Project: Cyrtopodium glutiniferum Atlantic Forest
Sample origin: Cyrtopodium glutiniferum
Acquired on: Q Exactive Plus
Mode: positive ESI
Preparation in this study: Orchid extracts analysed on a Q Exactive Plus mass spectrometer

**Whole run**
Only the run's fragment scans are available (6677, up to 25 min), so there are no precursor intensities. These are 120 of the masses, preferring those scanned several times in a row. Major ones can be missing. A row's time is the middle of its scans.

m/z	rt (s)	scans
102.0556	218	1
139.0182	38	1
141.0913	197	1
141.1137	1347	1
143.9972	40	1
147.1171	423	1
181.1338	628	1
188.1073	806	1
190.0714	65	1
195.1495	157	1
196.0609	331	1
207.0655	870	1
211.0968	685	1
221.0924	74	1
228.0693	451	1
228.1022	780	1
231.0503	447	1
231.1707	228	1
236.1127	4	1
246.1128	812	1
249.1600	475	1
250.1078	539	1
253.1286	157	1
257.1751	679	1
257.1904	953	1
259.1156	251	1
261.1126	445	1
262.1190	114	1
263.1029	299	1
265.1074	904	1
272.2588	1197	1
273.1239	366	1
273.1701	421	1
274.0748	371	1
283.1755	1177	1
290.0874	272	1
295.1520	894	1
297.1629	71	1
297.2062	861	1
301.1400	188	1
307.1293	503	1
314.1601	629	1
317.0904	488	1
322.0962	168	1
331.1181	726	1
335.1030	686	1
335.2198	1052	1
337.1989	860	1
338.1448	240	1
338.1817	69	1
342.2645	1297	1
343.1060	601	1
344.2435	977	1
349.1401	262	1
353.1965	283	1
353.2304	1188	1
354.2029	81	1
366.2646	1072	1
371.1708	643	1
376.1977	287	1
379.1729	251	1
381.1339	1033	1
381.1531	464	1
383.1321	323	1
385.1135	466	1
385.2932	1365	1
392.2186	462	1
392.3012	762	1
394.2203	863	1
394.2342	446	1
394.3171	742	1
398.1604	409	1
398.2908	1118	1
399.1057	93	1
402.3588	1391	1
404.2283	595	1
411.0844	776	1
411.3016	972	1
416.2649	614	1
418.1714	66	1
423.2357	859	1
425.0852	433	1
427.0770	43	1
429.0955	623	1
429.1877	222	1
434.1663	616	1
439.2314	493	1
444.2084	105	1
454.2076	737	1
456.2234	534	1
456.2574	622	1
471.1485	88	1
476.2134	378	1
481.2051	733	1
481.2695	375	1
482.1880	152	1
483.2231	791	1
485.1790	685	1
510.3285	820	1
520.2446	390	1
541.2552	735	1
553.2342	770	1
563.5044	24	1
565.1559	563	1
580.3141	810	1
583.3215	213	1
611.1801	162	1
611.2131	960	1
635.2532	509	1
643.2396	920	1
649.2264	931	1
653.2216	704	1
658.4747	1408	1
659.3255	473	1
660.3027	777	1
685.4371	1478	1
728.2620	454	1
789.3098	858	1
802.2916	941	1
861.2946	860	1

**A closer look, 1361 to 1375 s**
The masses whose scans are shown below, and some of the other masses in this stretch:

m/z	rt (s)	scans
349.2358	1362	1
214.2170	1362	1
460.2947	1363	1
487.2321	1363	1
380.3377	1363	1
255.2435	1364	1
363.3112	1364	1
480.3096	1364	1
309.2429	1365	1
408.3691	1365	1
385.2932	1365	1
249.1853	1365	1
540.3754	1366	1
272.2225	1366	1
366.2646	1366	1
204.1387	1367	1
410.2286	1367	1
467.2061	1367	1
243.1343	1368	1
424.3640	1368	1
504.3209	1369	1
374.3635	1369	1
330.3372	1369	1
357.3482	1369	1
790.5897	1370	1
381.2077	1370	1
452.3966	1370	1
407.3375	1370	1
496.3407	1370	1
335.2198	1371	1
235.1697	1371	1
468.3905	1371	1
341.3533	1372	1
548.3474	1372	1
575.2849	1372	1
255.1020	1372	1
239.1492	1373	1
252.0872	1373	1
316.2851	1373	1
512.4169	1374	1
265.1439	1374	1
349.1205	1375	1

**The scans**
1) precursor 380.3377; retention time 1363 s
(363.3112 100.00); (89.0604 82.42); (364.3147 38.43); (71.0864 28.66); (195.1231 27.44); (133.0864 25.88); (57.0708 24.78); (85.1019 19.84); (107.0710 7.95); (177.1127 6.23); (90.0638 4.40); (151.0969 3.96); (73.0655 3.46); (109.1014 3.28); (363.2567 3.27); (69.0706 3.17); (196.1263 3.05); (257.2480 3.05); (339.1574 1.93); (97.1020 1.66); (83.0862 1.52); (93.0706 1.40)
The ion is C20H46NO5+. Likely class: Organooxygen compounds.
Assigned peaks:
  57.0708 C4H9+
  71.0864 C5H11+
  85.1019 C6H13+
  107.0710 C4H11O3+
  195.1231 C8H19O5+

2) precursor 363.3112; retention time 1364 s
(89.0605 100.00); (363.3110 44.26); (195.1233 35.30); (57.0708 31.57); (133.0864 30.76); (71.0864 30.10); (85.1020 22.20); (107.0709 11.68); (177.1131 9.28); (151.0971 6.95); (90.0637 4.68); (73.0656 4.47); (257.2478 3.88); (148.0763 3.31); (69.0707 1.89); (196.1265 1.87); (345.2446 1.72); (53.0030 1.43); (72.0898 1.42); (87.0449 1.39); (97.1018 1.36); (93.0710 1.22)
3,6,9,12-Tetraoxatetracosan-1-ol, C20H42O5, [M+H]+, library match (level 2). SMILES CCCCCCCCCCCCOCCOCCOCCOCCO Branching and double-bond position are not determined by this spectrum.
Assigned peaks:
  57.0708 C4H9+
  69.0707 C5H9+
  71.0864 C5H11+
  73.0656 C4H9O+
  85.1020 C6H13+
  87.0449 C4H7O2+
  97.1018 C7H13+
  107.0709 C4H11O3+
  151.0971 C6H15O4+
  195.1233 C8H19O5+
  363.3110 C20H43O5+ (precursor)

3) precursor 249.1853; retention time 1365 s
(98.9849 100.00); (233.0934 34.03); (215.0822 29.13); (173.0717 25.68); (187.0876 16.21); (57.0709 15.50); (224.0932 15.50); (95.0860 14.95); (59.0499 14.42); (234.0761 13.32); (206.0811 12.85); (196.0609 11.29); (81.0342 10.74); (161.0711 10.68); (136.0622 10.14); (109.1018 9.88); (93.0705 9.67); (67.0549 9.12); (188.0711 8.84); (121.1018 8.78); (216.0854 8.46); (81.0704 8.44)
The ion is C16H25O2+. This scan alone may not settle the call. Much of the strong signal is not assigned to this ion.

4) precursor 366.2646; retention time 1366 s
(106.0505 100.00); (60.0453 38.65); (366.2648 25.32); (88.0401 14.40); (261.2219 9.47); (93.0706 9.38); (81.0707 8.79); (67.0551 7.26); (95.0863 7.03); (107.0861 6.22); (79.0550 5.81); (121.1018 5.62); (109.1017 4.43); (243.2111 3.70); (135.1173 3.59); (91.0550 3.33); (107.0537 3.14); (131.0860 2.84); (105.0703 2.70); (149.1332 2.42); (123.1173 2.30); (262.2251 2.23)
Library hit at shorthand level: FA 18:3 amide of serine | C21H35NO4 | [M+H]+. Double-bond position and branching are not determined. Belongs to N-acyl amide.
Assigned peaks:
  60.0453 C2H6NO+
  67.0551 C5H7+
  79.0550 C6H7+
  81.0707 C6H9+
  88.0401 C3H6NO2+
  91.0550 C7H7+
  93.0706 C7H9+
  95.0863 C7H11+
  105.0703 C8H9+
  106.0505 C3H8NO3+
  107.0861 C8H11+
  109.1017 C8H13+
  121.1018 C9H13+
  123.1173 C9H15+
  131.0860 C10H11+
  135.1173 C10H15+
  149.1332 C11H17+
  243.2111 C18H27+
  366.2648 C21H36NO4+ (precursor)

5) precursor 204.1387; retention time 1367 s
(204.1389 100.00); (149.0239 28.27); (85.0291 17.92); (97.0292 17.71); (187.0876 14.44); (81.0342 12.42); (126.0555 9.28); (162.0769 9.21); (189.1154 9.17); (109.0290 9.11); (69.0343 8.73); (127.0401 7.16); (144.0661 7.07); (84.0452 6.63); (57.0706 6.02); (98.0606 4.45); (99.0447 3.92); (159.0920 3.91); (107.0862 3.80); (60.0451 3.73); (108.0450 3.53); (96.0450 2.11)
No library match. No formula scored well. Low-mass fragments fit 159.0920 C10H11N2+, 108.0450 C6H6NO+, 107.0862 C8H11+, 98.0606 C5H8NO+, 96.0450 C5H6NO+, 84.0452 C4H6NO+, 81.0342 C5H5O+, 69.0343 C4H5O+, 60.0451 C2H6NO+, 57.0706 C4H9+. Possible markers: 84.0452 (glutamate or glutamine fragment).

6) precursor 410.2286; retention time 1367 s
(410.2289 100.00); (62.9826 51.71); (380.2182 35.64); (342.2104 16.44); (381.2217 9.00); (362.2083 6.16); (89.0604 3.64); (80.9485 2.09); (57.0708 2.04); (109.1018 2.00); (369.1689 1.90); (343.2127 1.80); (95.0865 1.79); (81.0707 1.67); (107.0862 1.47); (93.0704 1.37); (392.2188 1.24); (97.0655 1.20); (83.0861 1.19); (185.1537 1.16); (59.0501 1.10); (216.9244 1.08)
Comes out with scan 4, and together they fit one molecule, C21H35NO4, as [M+H]+ there and [M+2Na-H]+ here. Going by this scan only: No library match. No formula scored well. Precursor loses CH2O to 380.2182. Low-mass fragments fit 89.0604 C4H9O2+.

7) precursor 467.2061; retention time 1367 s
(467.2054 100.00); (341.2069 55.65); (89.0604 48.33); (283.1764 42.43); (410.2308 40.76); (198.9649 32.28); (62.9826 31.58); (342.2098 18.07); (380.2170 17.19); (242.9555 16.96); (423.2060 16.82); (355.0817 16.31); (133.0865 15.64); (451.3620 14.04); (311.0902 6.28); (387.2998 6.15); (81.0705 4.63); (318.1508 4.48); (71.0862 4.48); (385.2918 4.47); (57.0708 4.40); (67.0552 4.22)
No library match. No formula scored well. Low-mass fragments fit 133.0865 C6H13O3+, 89.0604 C4H9O2+, 81.0705 C6H9+, 71.0862 C5H11+. Possible markers: 133.0865 (polyethylene glycol unit), 89.0604 (polyethylene glycol unit).

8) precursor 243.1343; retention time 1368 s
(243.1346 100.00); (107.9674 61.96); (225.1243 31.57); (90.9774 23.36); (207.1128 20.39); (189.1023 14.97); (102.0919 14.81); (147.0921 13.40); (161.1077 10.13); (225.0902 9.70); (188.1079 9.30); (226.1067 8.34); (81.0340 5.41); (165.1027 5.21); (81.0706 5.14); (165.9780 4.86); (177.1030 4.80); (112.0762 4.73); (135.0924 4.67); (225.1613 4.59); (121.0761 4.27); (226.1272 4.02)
Tentative composition C11H19N2O4+.

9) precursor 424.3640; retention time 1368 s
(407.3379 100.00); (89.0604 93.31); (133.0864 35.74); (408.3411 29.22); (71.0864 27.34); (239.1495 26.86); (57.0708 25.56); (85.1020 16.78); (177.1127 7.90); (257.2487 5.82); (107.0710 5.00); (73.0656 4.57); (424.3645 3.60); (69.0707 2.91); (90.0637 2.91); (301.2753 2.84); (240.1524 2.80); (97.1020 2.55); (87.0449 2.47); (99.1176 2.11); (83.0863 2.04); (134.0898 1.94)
Likely Laureth-5, CCCCCCCCCCCCOCCOCCOCCOCCOCCO or a close isomer (C22H46O6, [M+NH4]+). Likely class: Organooxygen compounds.
Assigned peaks:
  57.0708 C4H9+
  71.0864 C5H11+
  73.0656 C4H9O+
  85.1020 C6H13+
  107.0710 C4H11O3+
  239.1495 C10H23O6+
  407.3379 C22H47O6+
  424.3645 C22H50NO6+ (precursor)

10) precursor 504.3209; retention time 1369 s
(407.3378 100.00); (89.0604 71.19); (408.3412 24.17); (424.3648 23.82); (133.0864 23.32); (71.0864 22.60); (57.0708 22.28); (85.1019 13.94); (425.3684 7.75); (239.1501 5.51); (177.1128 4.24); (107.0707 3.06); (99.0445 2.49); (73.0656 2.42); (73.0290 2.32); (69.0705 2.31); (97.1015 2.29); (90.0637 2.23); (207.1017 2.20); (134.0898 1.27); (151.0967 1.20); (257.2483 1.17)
Likely C12-alkyl-5-ethoxy-sulfate, CCCCCCCCCCCCOCCOCCOCCOCCOCCOS(=O)(=O)O or a close isomer (C22H46O9S, [M+NH4]+). Likely class: Organic sulfuric acids and derivatives.
Assigned peaks:
  57.0708 C4H9+
  71.0864 C5H11+
  85.1019 C6H13+
  89.0604 C4H9O2+
  133.0864 C6H13O3+
  177.1128 C8H17O4+
  239.1501 C10H23O6+
  407.3378 C22H47O6+

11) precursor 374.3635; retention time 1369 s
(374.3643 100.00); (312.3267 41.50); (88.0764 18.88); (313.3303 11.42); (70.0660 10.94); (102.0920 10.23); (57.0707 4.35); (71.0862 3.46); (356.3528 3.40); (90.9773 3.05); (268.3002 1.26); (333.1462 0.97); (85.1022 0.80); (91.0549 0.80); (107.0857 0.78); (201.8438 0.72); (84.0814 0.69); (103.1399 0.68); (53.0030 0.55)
The ion is C22H48NO3+.

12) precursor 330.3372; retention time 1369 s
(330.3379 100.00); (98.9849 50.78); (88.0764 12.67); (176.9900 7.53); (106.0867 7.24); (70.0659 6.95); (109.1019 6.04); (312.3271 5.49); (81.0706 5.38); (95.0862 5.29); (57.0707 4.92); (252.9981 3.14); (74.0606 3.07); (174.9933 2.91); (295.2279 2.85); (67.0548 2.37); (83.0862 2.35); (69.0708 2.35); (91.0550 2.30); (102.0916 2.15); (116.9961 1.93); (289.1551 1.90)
The ion is C20H44NO2+.

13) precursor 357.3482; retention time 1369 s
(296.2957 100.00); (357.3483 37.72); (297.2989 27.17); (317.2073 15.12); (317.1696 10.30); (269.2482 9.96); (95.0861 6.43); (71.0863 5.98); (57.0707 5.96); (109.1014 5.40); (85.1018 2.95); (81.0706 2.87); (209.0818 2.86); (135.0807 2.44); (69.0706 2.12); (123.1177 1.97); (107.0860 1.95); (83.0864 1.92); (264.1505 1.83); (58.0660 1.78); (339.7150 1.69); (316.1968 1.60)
Likely formula C21H44N2O2 ([M+H]+, ion C21H45N2O2+).
Ranked candidates for C21H44N2O2 [M+H]+:
  43% 3-(hexadecanoylamino)-N,N-dimethylpropan-1-amine oxide, CCCCCCCCCCCCCCCC(=O)NCCC[N+](C)(C)[O-]
  3% N-[3-(2-hydroxyethylamino)propyl]hexadecanamide, CCCCCCCCCCCCCCCC(=O)NCCCNCCO
  54% something else
Assigned peaks:
  57.0707 C4H9+
  71.0863 C5H11+
  95.0861 C7H11+
  109.1014 C8H13+
  269.2482 C17H33O2+
  296.2957 C19H38NO+
  357.3483 C21H45N2O2+ (precursor)

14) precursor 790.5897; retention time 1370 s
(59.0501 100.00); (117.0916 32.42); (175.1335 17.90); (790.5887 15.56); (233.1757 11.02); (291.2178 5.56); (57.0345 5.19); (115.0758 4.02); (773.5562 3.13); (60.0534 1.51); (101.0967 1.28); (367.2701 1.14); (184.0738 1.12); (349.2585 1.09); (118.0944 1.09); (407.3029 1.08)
Likely CC(O)COC(C)COC(C)COC(C)COC(C)COC(C)COC(C)COC(C)COC(C)COC(C)COC(C)COC(C)COC(C)CO (C39H80O14, [M+NH4]+). Likely class: Organooxygen compounds.
Ranked candidates for C39H80O14 [M+NH4]+:
  77% CC(O)COC(C)COC(C)COC(C)COC(C)COC(C)COC(C)COC(C)COC(C)COC(C)COC(C)COC(C)COC(C)CO
  23% something else
Assigned peaks:
  57.0345 C3H5O+
  59.0501 C3H7O+
  115.0758 C6H11O2+
  117.0916 C6H13O2+
  175.1335 C9H19O3+
  233.1757 C12H25O4+
  291.2178 C15H31O5+
  790.5887 C39H84NO14+ (precursor)

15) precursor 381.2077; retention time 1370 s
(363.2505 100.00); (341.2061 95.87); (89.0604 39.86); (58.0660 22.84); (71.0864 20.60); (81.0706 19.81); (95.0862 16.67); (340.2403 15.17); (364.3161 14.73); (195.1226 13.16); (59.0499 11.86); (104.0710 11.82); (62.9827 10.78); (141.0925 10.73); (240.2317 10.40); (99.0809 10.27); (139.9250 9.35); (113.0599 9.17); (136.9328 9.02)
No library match. No formula scored well. Low-mass fragments fit 113.0599 C6H9O2+, 104.0710 C4H10NO2+, 99.0809 C6H11O+, 95.0862 C7H11+, 89.0604 C4H9O2+, 81.0706 C6H9+, 71.0864 C5H11+, 59.0499 C3H7O+. Possible markers: 89.0604 (polyethylene glycol unit).

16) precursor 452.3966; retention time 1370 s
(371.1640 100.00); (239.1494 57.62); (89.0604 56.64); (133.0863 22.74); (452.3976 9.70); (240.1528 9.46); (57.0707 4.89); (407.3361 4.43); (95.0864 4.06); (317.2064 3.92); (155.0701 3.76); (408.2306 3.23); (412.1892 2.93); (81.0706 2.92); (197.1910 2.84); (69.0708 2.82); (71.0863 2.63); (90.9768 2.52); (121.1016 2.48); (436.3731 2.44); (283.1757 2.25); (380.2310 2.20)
The ion is C24H54NO6+. Likely class: Organooxygen compounds.
Assigned peaks:
  57.0707 C4H9+
  95.0864 C7H11+
  239.1494 C10H23O6+
  452.3976 C24H54NO6+ (precursor)

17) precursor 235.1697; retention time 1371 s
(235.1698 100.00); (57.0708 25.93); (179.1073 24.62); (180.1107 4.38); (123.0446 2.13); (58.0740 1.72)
Likely 3,5-Ditert-butyl-4-hydroxybenzaldehyde, CC(C)(C)c1cc(C=O)cc(C(C)(C)C)c1O (C15H22O2, [M+H]+).
Ranked candidates for C15H22O2 [M+H]+:
  88% 3,5-Ditert-butyl-4-hydroxybenzaldehyde, CC(C)(C)c1cc(C=O)cc(C(C)(C)C)c1O
  6% 3,5-Di-tert-butylsalicylaldehyde, CC(C)(C)c1cc(C=O)c(O)c(C(C)(C)C)c1
  6% something else
Assigned peaks:
  57.0708 C4H9+ (*C(C)(C)C)
  123.0446 C7H7O2+
  179.1073 C11H15O2+ (*c1cc(C=O)cc(C(C)(C)C)c1O)
  235.1698 C15H23O2+ (precursor)

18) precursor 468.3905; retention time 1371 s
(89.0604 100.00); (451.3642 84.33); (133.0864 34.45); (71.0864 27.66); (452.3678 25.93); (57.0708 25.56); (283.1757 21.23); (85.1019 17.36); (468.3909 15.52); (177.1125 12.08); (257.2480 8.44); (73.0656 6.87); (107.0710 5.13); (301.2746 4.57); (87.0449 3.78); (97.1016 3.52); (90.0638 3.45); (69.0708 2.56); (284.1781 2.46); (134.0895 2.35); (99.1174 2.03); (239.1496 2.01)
[M+NH4]+ of C24H50O7; a weak lead is Hexaethylene glycol monododecyl ether, CCCCCCCCCCCCOCCOCCOCCOCCOCCOCCO or something close to it. Likely class: Organooxygen compounds.
Assigned peaks:
  57.0708 C4H9+
  71.0864 C5H11+
  73.0656 C4H9O+
  85.1019 C6H13+
  107.0710 C4H11O3+
  257.2480 C16H33O2+
  451.3642 C24H51O7+
  468.3909 C24H54NO7+ (precursor)

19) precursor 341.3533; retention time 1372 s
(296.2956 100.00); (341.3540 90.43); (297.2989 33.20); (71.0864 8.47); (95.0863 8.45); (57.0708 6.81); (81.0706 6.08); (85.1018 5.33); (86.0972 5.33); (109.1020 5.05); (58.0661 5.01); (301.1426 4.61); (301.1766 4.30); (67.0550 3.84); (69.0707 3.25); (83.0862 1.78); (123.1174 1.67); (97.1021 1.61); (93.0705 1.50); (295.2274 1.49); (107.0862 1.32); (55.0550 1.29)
[M+H]+ of C21H44N2O; a weak lead is N-[3-(dimethylamino)propyl]hexadecanamide, CCCCCCCCCCCCCCCC(=O)NCCCN(C)C or something close to it. Likely class: Fatty Acyls.
Assigned peaks:
  57.0708 C4H9+
  58.0661 C3H8N+
  71.0864 C5H11+
  81.0706 C6H9+
  85.1018 C6H13+
  86.0972 C5H12N+
  95.0863 C7H11+
  109.1020 C8H13+
  296.2956 C19H38NO+
  341.3540 C21H45N2O+ (precursor)

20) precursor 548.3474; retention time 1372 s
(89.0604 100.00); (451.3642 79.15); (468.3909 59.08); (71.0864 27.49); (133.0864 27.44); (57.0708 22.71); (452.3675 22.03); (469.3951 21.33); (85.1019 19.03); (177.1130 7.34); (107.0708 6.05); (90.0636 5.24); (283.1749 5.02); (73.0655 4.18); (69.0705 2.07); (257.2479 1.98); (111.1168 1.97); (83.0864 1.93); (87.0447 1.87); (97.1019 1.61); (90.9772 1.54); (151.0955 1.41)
[M+NH4]+ of C24H50O10S; a weak lead is CCCCCCCCCCCCOCCOCCOCCOCCOCCOCCOS(=O)(=O)O or something close to it. Likely class: Organic sulfuric acids and derivatives.
Assigned peaks:
  57.0708 C4H9+
  71.0864 C5H11+
  73.0655 C4H9O+
  85.1019 C6H13+
  89.0604 C4H9O2+
  107.0708 C4H11O3+
  133.0864 C6H13O3+
  177.1130 C8H17O4+
  283.1749 C16H27O2S+
  451.3642 C24H51O7+

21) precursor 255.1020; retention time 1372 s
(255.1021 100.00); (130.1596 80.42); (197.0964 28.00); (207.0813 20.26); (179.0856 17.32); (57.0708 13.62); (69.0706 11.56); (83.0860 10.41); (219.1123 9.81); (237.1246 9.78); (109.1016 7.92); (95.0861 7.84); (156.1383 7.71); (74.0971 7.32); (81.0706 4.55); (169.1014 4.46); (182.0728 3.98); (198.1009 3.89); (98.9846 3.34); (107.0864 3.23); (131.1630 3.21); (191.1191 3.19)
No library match. No formula scored well. Low-mass fragments fit 83.0860 C6H11+, 81.0706 C6H9+, 74.0971 C4H12N+, 69.0706 C5H9+.

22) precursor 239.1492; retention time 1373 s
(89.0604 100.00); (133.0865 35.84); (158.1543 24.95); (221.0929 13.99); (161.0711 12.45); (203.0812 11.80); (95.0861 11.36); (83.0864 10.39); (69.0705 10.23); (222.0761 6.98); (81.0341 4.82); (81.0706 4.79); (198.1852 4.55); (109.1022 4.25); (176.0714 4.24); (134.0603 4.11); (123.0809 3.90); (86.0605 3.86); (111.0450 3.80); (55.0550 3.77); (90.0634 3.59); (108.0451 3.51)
[M+H]+ of C10H22O6; best candidate, uncertain: pentaethylene glycol, OCCOCCOCCOCCOCCO. Likely class: Organooxygen compounds.
Ranked candidates for C10H22O6 [M+H]+:
  63% pentaethylene glycol, OCCOCCOCCOCCOCCO
  37% something else
Assigned peaks:
  69.0705 C5H9+
  81.0341 C5H5O+
  81.0706 C6H9+
  83.0864 C6H11+
  89.0604 C4H9O2+
  95.0861 C7H11+
  109.1022 C8H13+
  133.0865 C6H13O3+

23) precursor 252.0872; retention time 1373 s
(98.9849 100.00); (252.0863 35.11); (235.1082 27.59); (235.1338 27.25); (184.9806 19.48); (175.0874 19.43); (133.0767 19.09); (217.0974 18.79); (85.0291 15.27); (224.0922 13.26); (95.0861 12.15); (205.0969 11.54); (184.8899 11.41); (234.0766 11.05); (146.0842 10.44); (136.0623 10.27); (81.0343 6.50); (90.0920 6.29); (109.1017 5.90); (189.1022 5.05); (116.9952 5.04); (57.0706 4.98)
Tentative composition C12H14NO5+. The call may need more than this one scan. Much of the strong signal is not assigned to this ion.

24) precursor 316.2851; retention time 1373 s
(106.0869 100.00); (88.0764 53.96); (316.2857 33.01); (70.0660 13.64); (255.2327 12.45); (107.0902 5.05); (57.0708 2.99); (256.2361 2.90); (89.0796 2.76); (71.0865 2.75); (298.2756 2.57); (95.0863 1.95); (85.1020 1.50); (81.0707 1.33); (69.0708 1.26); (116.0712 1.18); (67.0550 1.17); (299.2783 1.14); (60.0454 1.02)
[M+H]+ of C18H37NO3; a weak lead is N,N-bis(2-hydroxyethyl)tetradecanamide, CCCCCCCCCCCCCC(=O)N(CCO)CCO or something close to it. Likely class: Fatty Acyls.
Assigned peaks:
  70.0660 C4H8N+
  88.0764 C4H10NO+
  106.0869 C4H12NO2+
  255.2327 C16H31O2+
  316.2857 C18H38NO3+ (precursor)

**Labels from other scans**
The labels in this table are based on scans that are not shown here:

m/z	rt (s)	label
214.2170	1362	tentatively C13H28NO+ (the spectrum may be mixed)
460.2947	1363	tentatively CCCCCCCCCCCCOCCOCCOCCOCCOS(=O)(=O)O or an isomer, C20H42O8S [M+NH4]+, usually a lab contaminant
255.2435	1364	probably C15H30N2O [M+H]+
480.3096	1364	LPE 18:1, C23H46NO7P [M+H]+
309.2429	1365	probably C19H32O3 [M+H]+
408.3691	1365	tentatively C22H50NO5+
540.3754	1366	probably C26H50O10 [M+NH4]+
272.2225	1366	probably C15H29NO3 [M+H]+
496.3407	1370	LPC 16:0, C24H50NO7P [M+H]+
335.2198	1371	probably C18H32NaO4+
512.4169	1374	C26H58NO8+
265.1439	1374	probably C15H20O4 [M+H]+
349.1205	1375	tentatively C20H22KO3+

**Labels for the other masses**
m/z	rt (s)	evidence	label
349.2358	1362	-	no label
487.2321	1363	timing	probably [M+2Na-H]+ of the molecule that gives 460.2947 (tentatively CCCCCCCCCCCCOCCOCCOCCOCCOS(=O)(=O)O or an isomer), usually a lab contaminant
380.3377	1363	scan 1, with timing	probably [M+NH4]+ of the molecule that gives 363.3112 (putatively 3,6,9,12-Tetraoxatetracosan-1-ol or an isomer), usually a lab contaminant
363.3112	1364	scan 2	putatively 3,6,9,12-Tetraoxatetracosan-1-ol or an isomer, C20H42O5 [M+H]+, usually a lab contaminant
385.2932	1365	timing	probably [M+Na]+ of the molecule that gives 363.3112 (putatively 3,6,9,12-Tetraoxatetracosan-1-ol or an isomer), usually a lab contaminant
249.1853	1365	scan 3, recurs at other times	probably C16H25O2+ (the spectrum may be mixed) (perhaps background, or a peak's tail)
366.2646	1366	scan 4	putatively FA 18:3 amide of serine, C21H35NO4 [M+H]+
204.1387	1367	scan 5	no label
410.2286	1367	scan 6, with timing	probably [M+2Na-H]+ of the molecule that gives 366.2646 (putatively FA 18:3 amide of serine)
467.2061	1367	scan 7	no label
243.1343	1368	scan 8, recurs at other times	tentatively C11H19N2O4+ (perhaps background, or a peak's tail)
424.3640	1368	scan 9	likely Laureth-5 or an isomer, C22H46O6 [M+NH4]+, usually a lab contaminant
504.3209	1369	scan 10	likely C12-alkyl-5-ethoxy-sulfate or an isomer, C22H46O9S [M+NH4]+, usually a lab contaminant
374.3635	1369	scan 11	probably C22H48NO3+
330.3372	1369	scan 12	probably C20H44NO2+
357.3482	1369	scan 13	probably C21H44N2O2 [M+H]+
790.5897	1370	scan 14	likely CC(O)COC(C)COC(C)COC(C)COC(C)COC(C)COC(C)COC(C)COC(C)COC(C)COC(C)COC(C)COC(C)CO, C39H80O14 [M+NH4]+, usually a lab contaminant
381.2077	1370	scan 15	no label
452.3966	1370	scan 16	C24H54NO6+
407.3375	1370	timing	probably [M+H]+ of the molecule that gives 424.3640 (likely Laureth-5 or an isomer), usually a lab contaminant
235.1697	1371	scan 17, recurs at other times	likely 3,5-Ditert-butyl-4-hydroxybenzaldehyde, C15H22O2 [M+H]+, usually a lab contaminant (perhaps background, or a peak's tail)
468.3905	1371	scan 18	tentatively Hexaethylene glycol monododecyl ether or an isomer, C24H50O7 [M+NH4]+, usually a lab contaminant
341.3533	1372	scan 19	tentatively N-[3-(dimethylamino)propyl]hexadecanamide or an isomer, C21H44N2O [M+H]+, usually a lab contaminant
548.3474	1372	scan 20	tentatively CCCCCCCCCCCCOCCOCCOCCOCCOCCOCCOS(=O)(=O)O or an isomer, C24H50O10S [M+NH4]+, usually a lab contaminant
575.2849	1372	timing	probably [M+2Na-H]+ of the molecule that gives 548.3474 (tentatively CCCCCCCCCCCCOCCOCCOCCOCCOCCOCCOS(=O)(=O)O or an isomer), usually a lab contaminant
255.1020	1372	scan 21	no label
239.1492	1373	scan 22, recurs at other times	tentatively pentaethylene glycol, C10H22O6 [M+H]+, usually a lab contaminant (perhaps background, or a peak's tail)
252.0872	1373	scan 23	tentatively C12H14NO5+ (the spectrum may be mixed)
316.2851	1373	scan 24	tentatively N,N-bis(2-hydroxyethyl)tetradecanamide or an isomer, C18H37NO3 [M+H]+, usually a lab contaminant

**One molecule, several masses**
- At 1363 s, 2 masses probably come from one molecule, tentatively CCCCCCCCCCCCOCCOCCOCCOCCOS(=O)(=O)O or an isomer (C20H42O8S), usually a lab contaminant: 460.2947 [M+NH4]+ and 487.2321 [M+2Na-H]+.
- At 1364 s, 3 masses probably come from one molecule, putatively 3,6,9,12-Tetraoxatetracosan-1-ol or an isomer (C20H42O5), usually a lab contaminant: 363.3112 [M+H]+, 385.2932 [M+Na]+ and 380.3377 [M+NH4]+.
- At 1366 s, 2 masses probably come from one molecule, putatively FA 18:3 amide of serine (C21H35NO4): 366.2646 [M+H]+ and 410.2286 [M+2Na-H]+.
- At 1368 s, 2 masses probably come from one molecule, likely Laureth-5 or an isomer (C22H46O6), usually a lab contaminant: 424.3640 [M+NH4]+ and 407.3375 [M+H]+.
- At 1372 s, 2 masses probably come from one molecule, tentatively CCCCCCCCCCCCOCCOCCOCCOCCOCCOCCOS(=O)(=O)O or an isomer (C24H50O10S), usually a lab contaminant: 548.3474 [M+NH4]+ and 575.2849 [M+2Na-H]+.